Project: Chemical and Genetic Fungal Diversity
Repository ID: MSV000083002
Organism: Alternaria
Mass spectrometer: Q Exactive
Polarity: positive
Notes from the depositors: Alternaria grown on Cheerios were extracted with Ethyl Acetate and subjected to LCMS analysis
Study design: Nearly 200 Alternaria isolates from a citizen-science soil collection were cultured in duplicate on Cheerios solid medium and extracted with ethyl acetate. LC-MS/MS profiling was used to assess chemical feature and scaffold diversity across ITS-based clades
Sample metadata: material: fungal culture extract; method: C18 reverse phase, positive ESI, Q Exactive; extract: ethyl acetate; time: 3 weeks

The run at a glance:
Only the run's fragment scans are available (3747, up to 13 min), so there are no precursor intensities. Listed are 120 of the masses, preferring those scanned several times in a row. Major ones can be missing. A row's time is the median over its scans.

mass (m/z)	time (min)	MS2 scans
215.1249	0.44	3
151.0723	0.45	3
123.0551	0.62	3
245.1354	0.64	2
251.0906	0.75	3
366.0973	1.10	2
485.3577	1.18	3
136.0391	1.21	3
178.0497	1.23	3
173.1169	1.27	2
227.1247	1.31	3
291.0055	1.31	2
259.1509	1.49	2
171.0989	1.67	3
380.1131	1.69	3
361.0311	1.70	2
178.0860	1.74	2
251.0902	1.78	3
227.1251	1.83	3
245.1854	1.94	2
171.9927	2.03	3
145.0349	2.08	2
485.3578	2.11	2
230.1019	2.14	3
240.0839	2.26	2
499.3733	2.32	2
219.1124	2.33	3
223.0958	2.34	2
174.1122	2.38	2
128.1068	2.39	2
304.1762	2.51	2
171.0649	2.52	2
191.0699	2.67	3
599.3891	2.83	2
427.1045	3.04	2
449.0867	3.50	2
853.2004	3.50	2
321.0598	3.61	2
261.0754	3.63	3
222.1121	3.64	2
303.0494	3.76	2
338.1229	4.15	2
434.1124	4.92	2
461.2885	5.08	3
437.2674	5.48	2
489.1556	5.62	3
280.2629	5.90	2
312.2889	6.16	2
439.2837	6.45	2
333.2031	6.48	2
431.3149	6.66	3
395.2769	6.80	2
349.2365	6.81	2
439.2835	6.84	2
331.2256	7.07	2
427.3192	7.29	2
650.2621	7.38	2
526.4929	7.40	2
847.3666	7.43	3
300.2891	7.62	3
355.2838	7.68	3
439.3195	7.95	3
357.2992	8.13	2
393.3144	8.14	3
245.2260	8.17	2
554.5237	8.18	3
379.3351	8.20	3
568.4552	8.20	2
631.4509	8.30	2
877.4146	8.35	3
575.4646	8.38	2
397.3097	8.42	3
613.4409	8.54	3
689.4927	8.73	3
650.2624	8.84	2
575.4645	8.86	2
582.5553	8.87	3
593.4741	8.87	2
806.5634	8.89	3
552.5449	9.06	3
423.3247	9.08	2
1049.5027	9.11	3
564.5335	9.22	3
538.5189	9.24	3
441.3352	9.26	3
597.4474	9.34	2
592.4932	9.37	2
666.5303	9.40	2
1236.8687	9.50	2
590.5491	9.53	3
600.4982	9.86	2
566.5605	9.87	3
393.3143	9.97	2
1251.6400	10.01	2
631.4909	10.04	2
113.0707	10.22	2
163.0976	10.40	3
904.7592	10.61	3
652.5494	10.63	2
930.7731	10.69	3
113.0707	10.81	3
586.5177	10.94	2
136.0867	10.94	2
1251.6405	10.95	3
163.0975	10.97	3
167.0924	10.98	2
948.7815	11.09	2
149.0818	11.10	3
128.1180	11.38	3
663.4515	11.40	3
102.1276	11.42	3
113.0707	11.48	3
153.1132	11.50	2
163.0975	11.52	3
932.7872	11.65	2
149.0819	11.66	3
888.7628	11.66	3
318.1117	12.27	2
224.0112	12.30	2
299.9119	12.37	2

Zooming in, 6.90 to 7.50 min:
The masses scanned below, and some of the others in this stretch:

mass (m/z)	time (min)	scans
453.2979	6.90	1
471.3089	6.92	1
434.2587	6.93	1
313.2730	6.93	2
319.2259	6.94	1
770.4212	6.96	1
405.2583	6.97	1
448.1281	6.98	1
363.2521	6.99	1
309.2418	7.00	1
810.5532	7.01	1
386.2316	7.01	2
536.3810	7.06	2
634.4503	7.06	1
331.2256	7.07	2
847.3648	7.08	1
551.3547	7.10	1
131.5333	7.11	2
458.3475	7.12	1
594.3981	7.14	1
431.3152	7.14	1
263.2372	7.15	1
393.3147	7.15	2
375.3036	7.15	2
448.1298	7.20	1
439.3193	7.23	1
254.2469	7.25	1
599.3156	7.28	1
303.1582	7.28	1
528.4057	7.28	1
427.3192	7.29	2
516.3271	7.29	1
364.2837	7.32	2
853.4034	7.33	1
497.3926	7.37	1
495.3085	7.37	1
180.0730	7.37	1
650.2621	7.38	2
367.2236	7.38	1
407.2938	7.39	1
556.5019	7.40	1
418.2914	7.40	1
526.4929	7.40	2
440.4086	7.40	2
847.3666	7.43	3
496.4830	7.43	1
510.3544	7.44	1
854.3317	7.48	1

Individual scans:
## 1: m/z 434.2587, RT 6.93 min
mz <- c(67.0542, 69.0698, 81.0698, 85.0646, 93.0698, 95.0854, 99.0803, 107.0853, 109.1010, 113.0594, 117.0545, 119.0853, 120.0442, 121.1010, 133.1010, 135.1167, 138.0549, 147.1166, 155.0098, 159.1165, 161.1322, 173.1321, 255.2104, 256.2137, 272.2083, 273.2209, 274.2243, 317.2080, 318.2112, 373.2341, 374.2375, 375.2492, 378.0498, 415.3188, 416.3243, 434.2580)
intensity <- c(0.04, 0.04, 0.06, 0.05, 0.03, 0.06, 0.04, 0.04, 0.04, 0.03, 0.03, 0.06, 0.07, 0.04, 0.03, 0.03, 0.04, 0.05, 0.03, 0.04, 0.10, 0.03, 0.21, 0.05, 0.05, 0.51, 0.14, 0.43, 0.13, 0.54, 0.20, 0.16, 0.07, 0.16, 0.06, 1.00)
Ion C23H38NaO6+, likely [M+Na]+ of C23H38O6; structure open. What was isolated is the M+1 isotope of that ion.

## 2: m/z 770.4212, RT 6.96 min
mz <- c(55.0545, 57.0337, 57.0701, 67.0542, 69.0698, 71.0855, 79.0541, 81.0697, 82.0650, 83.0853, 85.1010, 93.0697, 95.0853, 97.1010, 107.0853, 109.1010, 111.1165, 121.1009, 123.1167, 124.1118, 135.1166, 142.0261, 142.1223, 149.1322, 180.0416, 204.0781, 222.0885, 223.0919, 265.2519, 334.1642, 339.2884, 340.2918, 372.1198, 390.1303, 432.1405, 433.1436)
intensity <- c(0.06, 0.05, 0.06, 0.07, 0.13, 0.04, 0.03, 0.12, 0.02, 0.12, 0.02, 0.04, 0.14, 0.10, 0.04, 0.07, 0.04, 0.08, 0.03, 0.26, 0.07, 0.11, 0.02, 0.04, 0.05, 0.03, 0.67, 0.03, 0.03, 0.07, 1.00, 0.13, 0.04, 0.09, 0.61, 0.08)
By mass alone: 135.1166 C10H15+, 124.1118 C8H14N+, 109.1010 C8H13+, 97.1010 C7H13+, 95.0853 C7H11+, 83.0853 C6H11+, 81.0697 C6H9+, 69.0698 C5H9+, 67.0542 C5H7+, 57.0701 C4H9+, 57.0337 C3H5O+, 55.0545 C4H7+.

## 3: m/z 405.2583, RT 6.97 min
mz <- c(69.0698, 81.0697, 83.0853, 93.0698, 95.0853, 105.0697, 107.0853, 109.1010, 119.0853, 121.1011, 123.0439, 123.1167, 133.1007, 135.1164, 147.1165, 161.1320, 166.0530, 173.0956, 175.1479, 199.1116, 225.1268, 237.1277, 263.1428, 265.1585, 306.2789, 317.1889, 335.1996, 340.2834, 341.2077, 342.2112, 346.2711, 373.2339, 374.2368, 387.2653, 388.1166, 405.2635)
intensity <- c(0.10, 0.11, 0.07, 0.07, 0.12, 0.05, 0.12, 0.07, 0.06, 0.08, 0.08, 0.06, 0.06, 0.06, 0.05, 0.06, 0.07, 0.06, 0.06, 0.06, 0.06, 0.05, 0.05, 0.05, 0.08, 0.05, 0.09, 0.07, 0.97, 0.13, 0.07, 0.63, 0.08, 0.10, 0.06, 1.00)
By mass alone: 161.1320 C12H17+, 147.1165 C11H15+, 135.1164 C10H15+, 133.1007 C10H13+, 123.1167 C9H15+, 123.0439 C7H7O2+, 119.0853 C9H11+, 109.1010 C8H13+, 107.0853 C8H11+, 105.0697 C8H9+, 95.0853 C7H11+, 93.0698 C7H9+, 83.0853 C6H11+, 81.0697 C6H9+, 69.0698 C5H9+.

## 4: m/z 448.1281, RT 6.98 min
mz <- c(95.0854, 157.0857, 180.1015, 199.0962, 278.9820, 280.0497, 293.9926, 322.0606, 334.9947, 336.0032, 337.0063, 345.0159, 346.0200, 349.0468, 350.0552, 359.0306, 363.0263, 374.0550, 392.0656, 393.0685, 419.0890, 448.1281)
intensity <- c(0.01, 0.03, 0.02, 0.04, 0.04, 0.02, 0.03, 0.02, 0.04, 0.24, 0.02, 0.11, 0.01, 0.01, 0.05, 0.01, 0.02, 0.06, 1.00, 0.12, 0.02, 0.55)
Reads as metal adduct ion.

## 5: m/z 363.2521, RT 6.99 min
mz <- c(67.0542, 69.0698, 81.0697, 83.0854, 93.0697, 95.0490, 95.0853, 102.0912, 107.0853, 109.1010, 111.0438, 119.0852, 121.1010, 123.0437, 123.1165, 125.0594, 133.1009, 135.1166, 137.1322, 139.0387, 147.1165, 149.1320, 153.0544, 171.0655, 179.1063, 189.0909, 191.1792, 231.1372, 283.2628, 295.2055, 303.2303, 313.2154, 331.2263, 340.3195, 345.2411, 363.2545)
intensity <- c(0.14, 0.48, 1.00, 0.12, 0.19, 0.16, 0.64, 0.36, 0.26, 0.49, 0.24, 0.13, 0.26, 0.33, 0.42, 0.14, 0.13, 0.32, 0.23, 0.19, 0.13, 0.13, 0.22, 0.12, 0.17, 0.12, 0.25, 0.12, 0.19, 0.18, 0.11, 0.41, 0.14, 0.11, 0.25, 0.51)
Ion C22H35O4+, likely [M+H]+ of C22H34O4; structure open.
Peak formulas, by exact mass: 363.2545 = precursor; 345.2411 = C22H33O3+ (loss of H2O); 331.2263 = C21H31O3+ (loss of CH4O); 313.2154 = C21H29O2+; 303.2303 = C20H31O2+ (loss of C2H4O2); 295.2055 = C21H27O+; 231.1372 = C15H19O2+ (loss of C7H16O2); 191.1792 = C14H23+ (loss of C8H12O4); 189.0909 = C12H13O2+ (loss of C10H22O2); 179.1063 = C11H15O2+ (loss of C11H20O2); 171.0655 = C8H11O4+ (loss of C14H24); 153.0544 = C8H9O3+; 149.1320 = C11H17+; 147.1165 = C11H15+; 139.0387 = C7H7O3+; 137.1322 = C10H17+; 135.1166 = C10H15+; 133.1009 = C10H13+; 125.0594 = C7H9O2+; 123.1165 = C9H15+; 123.0437 = C7H7O2+; 119.0852 = C9H11+; 111.0438 = C6H7O2+; 109.1010 = C8H13+; 107.0853 = C8H11+; 95.0853 = C7H11+; 95.0490 = C6H7O+; 93.0697 = C7H9+; 83.0854 = C6H11+; 81.0697 = C6H9+; 69.0698 = C5H9+; 67.0542 = C5H7+

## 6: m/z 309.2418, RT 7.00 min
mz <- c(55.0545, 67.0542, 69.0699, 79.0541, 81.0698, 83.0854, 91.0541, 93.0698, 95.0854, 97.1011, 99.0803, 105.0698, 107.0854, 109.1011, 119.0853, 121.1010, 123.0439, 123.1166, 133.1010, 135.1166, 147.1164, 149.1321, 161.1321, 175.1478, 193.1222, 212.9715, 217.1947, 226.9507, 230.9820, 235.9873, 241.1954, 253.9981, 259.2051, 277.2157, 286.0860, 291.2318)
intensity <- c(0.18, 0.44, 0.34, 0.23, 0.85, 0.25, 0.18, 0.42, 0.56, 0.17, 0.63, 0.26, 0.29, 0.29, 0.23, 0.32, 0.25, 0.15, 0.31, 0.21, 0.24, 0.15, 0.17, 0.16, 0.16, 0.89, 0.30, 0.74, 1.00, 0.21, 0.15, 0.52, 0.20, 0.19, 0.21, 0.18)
Ion formula C19H33O3+; adduct and structure open.
Peak formulas, by exact mass: 291.2318 = C19H31O2+ (loss of H2O); 277.2157 = C18H29O2+ (loss of CH4O); 259.2051 = C18H27O+; 241.1954 = C18H25+; 217.1947 = C16H25+ (loss of C3H8O3); 193.1222 = C12H17O2+ (loss of C7H16O); 175.1478 = C13H19+ (loss of C6H14O3); 161.1321 = C12H17+ (loss of C7H16O3); 149.1321 = C11H17+ (loss of C8H16O3); 147.1164 = C11H15+ (loss of C8H18O3); 135.1166 = C10H15+ (loss of C9H18O3); 133.1010 = C10H13+ (loss of C9H20O3); 123.1166 = C9H15+ (loss of C10H18O3); 123.0439 = C7H7O2+ (loss of C12H26O); 119.0853 = C9H11+ (loss of C10H22O3); 109.1011 = C8H13+; 107.0854 = C8H11+; 105.0698 = C8H9+; 99.0803 = C6H11O+; 97.1011 = C7H13+; 95.0854 = C7H11+; 93.0698 = C7H9+; 91.0541 = C7H7+; 83.0854 = C6H11+; 81.0698 = C6H9+; 79.0541 = C6H7+; 69.0699 = C5H9+; 67.0542 = C5H7+; 55.0545 = C4H7+

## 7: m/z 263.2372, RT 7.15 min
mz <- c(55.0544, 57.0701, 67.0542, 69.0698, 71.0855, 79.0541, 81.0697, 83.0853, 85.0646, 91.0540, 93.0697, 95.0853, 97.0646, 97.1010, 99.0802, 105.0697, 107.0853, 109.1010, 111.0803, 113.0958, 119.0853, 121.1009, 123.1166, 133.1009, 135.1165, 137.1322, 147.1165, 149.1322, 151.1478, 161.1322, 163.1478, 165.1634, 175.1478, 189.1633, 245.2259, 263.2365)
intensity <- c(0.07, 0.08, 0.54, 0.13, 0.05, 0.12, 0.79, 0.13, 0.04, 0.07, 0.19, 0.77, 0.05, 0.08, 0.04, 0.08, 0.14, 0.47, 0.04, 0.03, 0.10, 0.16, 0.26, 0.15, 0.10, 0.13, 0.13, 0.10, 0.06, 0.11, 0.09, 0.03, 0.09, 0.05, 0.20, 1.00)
Ion formula C18H31O+; adduct and structure open.
Peak formulas, by exact mass: 263.2365 = precursor; 245.2259 = C18H29+ (loss of H2O); 189.1633 = C14H21+ (loss of C4H10O); 175.1478 = C13H19+ (loss of C5H12O); 163.1478 = C12H19+ (loss of C6H12O); 161.1322 = C12H17+ (loss of C6H14O); 151.1478 = C11H19+ (loss of C7H12O); 149.1322 = C11H17+ (loss of C7H14O); 147.1165 = C11H15+ (loss of C7H16O); 137.1322 = C10H17+ (loss of C8H14O); 135.1165 = C10H15+ (loss of C8H16O); 133.1009 = C10H13+ (loss of C8H18O); 123.1166 = C9H15+ (loss of C9H16O); 119.0853 = C9H11+ (loss of C9H20O); 111.0803 = C7H11O+ (loss of C11H20); 109.1010 = C8H13+ (loss of C10H18O); 107.0853 = C8H11+ (loss of C10H20O); 105.0697 = C8H9+ (loss of C10H22O); 99.0802 = C6H11O+ (loss of C12H20); 97.1010 = C7H13+ (loss of C11H18O); 97.0646 = C6H9O+ (loss of C12H22); 95.0853 = C7H11+ (loss of C11H20O); 93.0697 = C7H9+ (loss of C11H22O); 91.0540 = C7H7+ (loss of C11H24O); 85.0646 = C5H9O+ (loss of C13H22); 83.0853 = C6H11+ (loss of C12H20O); 81.0697 = C6H9+ (loss of C12H22O); 79.0541 = C6H7+ (loss of C12H24O); 71.0855 = C5H11+ (loss of C13H20O); 69.0698 = C5H9+ (loss of C13H22O); 67.0542 = C5H7+ (loss of C13H24O); 57.0701 = C4H9+; 55.0544 = C4H7+

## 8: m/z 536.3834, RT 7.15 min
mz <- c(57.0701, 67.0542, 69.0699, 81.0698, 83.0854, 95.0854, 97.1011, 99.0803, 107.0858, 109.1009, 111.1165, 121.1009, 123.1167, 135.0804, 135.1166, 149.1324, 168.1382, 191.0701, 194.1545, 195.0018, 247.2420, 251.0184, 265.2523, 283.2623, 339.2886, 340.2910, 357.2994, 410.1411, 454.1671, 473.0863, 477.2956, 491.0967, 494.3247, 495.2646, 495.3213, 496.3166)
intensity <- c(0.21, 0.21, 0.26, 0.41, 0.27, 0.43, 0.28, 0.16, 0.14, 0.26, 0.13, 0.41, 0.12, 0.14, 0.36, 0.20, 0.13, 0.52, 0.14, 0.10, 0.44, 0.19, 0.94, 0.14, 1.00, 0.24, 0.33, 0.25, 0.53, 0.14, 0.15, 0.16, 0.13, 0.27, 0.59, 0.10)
By mass alone: 168.1382 C10H18NO+, 149.1324 C11H17+, 135.1166 C10H15+, 135.0804 C9H11O+, 123.1167 C9H15+, 111.1165 C8H15+, 109.1009 C8H13+, 107.0858 C8H11+, 99.0803 C6H11O+, 97.1011 C7H13+, 95.0854 C7H11+, 83.0854 C6H11+, 81.0698 C6H9+, 69.0699 C5H9+, 67.0542 C5H7+, 57.0701 C4H9+.

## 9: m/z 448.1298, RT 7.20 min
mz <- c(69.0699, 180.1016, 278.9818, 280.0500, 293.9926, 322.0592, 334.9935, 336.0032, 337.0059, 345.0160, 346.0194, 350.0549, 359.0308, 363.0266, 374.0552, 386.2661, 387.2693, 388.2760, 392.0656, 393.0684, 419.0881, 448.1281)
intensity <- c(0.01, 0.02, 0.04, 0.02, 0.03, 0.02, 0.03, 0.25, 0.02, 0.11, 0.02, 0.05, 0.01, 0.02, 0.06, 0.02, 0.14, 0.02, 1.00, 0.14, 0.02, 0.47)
Reads as metal adduct ion.

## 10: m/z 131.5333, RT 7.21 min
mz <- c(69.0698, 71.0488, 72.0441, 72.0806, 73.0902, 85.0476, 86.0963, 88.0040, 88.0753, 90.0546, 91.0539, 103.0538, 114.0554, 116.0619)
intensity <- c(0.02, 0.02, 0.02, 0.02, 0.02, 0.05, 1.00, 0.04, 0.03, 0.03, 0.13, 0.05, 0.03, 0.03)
Unassigned.

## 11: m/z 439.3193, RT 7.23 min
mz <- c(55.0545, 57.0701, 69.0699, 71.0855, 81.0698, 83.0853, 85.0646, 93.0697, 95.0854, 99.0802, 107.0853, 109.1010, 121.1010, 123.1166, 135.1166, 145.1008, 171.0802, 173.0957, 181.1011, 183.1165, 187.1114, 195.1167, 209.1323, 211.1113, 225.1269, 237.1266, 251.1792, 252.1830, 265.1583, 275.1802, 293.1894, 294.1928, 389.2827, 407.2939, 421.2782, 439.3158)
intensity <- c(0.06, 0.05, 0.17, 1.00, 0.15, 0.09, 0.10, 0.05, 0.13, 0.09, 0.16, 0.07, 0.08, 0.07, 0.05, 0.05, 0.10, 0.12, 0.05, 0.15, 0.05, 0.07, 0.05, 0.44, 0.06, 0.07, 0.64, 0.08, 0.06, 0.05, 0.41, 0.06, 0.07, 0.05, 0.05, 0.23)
Tentative composition C29H43O3+. This spectrum alone may not be enough to confirm it.
Peak formulas, by exact mass: 439.3158 = precursor; 407.2939 = C28H39O2+ (loss of CH4O); 389.2827 = C28H37O+; 293.1894 = C21H25O+ (loss of C8H18O2); 265.1583 = C19H21O+ (loss of C10H22O2); 251.1792 = C19H23+ (loss of C10H20O3); 237.1266 = C17H17O+; 225.1269 = C16H17O+; 211.1113 = C15H15O+; 209.1323 = C16H17+; 195.1167 = C15H15+; 187.1114 = C13H15O+; 183.1165 = C14H15+; 181.1011 = C14H13+; 173.0957 = C12H13O+; 171.0802 = C12H11O+; 145.1008 = C11H13+; 135.1166 = C10H15+; 123.1166 = C9H15+; 109.1010 = C8H13+; 107.0853 = C8H11+; 99.0802 = C6H11O+; 95.0854 = C7H11+; 93.0697 = C7H9+; 85.0646 = C5H9O+; 83.0853 = C6H11+; 81.0698 = C6H9+; 71.0855 = C5H11+; 69.0699 = C5H9+; 57.0701 = C4H9+; 55.0545 = C4H7+

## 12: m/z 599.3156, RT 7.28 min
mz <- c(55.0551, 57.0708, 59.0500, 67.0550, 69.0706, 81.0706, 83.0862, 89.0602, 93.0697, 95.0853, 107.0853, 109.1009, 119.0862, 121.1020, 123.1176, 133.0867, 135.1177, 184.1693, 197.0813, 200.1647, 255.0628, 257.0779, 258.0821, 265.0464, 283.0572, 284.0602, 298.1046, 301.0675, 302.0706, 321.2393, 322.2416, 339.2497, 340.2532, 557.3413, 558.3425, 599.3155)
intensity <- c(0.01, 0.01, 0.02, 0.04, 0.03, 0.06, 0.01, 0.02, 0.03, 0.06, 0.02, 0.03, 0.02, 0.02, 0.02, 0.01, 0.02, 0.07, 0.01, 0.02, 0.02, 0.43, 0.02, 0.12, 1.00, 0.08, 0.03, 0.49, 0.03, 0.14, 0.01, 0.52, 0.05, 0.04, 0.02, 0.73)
By mass alone: 95.0853 C7H11+.

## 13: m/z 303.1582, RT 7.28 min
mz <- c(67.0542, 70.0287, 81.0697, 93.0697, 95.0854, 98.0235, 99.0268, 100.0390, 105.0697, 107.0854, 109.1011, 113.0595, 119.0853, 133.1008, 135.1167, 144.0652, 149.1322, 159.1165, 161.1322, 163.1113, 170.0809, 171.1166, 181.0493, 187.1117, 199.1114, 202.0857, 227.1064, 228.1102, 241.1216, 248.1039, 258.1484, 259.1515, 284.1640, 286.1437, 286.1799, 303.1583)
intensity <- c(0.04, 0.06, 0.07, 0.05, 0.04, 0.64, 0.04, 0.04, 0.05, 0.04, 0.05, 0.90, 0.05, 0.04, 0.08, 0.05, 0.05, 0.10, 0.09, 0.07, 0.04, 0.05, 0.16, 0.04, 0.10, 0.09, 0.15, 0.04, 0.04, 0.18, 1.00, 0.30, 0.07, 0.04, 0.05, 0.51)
Ion C18H23O4+, likely [M+H]+ of C18H22O4; structure open.

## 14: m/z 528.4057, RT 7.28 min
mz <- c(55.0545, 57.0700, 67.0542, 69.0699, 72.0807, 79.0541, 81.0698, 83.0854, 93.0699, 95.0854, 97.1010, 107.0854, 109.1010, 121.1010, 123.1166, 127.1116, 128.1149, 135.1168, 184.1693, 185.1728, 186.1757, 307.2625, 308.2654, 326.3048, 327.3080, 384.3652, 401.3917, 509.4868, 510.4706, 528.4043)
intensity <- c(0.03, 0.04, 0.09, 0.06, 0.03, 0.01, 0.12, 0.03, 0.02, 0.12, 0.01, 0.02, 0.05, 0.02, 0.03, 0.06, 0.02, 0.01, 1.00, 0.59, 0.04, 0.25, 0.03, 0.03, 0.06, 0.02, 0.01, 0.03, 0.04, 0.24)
By mass alone: 127.1116 C8H15O+, 109.1010 C8H13+, 95.0854 C7H11+, 81.0698 C6H9+, 69.0699 C5H9+, 67.0542 C5H7+.

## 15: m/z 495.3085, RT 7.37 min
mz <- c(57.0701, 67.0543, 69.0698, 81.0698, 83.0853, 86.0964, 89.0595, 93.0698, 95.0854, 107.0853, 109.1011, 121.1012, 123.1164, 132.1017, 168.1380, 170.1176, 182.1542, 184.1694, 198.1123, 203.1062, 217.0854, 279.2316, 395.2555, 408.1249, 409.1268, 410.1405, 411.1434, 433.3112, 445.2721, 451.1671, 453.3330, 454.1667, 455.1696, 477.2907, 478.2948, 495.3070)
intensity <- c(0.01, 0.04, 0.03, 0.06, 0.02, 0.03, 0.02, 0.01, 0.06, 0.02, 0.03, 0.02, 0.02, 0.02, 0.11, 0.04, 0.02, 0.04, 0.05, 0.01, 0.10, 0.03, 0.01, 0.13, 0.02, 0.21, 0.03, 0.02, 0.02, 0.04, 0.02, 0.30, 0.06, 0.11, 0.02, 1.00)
By mass alone: 170.1176 C9H16NO2+, 168.1380 C10H18NO+, 132.1017 C6H14NO2+, 123.1164 C9H15+, 109.1011 C8H13+, 107.0853 C8H11+, 95.0854 C7H11+, 89.0595 C4H9O2+, 86.0964 C5H12N+, 83.0853 C6H11+, 81.0698 C6H9+, 69.0698 C5H9+, 67.0543 C5H7+.

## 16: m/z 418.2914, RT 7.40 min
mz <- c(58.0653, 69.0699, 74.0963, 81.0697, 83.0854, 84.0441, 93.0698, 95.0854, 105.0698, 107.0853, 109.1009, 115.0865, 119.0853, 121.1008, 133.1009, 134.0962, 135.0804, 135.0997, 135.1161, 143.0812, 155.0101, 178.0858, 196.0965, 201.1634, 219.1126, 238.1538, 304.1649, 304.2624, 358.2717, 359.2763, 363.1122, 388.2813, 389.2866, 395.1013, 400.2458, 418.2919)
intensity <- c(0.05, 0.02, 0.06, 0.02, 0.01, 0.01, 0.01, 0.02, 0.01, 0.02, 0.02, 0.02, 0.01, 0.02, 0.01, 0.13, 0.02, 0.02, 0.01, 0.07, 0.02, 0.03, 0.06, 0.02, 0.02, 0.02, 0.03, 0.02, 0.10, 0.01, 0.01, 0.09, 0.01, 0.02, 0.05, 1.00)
Neutral losses: CH2O to 388.2813, C2H4O2 to 358.2717. By mass alone: 143.0812 C6H11N2O2+, 135.1161 C10H15+, 135.0804 C9H11O+, 134.0962 C9H12N+, 133.1009 C10H13+, 119.0853 C9H11+, 115.0865 C5H11N2O+, 109.1009 C8H13+, 107.0853 C8H11+, 105.0698 C8H9+, 95.0854 C7H11+, 93.0698 C7H9+, 84.0441 C4H6NO+, 83.0854 C6H11+, 81.0697 C6H9+, 74.0963 C4H12N+, 69.0699 C5H9+, 58.0653 C3H8N+.

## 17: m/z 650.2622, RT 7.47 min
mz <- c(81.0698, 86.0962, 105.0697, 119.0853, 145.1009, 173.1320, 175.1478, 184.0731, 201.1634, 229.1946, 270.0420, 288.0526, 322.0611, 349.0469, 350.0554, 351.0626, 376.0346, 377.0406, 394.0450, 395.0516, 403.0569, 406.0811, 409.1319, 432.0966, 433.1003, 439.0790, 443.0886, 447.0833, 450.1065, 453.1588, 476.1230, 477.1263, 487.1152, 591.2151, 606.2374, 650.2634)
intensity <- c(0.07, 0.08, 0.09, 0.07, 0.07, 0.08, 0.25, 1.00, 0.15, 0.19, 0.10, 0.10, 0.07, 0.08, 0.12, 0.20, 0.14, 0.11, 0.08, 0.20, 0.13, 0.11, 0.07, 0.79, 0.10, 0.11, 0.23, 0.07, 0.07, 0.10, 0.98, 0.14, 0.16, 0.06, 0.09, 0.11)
By mass alone: 173.1320 C13H17+, 145.1009 C11H13+, 119.0853 C9H11+, 105.0697 C8H9+, 86.0962 C5H12N+, 81.0698 C6H9+.

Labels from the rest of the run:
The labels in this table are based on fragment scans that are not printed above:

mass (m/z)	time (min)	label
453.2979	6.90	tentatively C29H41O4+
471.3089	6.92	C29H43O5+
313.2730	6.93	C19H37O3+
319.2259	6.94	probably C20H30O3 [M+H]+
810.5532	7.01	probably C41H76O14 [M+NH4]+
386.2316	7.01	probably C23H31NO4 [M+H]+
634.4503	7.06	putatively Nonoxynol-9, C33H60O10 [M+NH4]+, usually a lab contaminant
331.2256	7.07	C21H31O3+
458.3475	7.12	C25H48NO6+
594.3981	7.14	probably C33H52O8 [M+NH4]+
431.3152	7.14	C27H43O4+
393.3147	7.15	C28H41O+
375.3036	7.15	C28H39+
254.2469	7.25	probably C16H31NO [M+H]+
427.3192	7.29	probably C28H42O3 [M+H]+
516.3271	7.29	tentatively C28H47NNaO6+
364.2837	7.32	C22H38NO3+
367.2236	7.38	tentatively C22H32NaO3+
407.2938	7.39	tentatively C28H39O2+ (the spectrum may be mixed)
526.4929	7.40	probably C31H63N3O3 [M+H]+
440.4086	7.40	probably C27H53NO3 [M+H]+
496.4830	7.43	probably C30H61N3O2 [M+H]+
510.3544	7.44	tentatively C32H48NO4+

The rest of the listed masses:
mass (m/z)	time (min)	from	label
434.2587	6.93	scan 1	perhaps an isotope peak of C23H38NaO6+
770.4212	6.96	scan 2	unlabelled
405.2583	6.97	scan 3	unlabelled
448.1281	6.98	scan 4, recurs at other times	probably a metal adduct ion (perhaps background, or a peak's tail)
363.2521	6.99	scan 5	probably C22H34O4 [M+H]+
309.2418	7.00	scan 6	C19H33O3+
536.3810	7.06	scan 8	unlabelled
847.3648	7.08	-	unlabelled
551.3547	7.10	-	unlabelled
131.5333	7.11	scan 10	unlabelled
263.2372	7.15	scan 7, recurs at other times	C18H31O+ (perhaps background, or a peak's tail)
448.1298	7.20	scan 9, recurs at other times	probably a metal adduct ion (perhaps background, or a peak's tail)
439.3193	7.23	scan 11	tentatively C29H43O3+
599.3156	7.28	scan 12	unlabelled
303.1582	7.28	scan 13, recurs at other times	probably C18H22O4 [M+H]+ (perhaps background, or a peak's tail)
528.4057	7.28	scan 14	unlabelled
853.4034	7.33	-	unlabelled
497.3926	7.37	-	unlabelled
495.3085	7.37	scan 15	unlabelled
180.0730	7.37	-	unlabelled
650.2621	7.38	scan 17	unlabelled
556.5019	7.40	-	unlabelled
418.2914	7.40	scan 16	unlabelled
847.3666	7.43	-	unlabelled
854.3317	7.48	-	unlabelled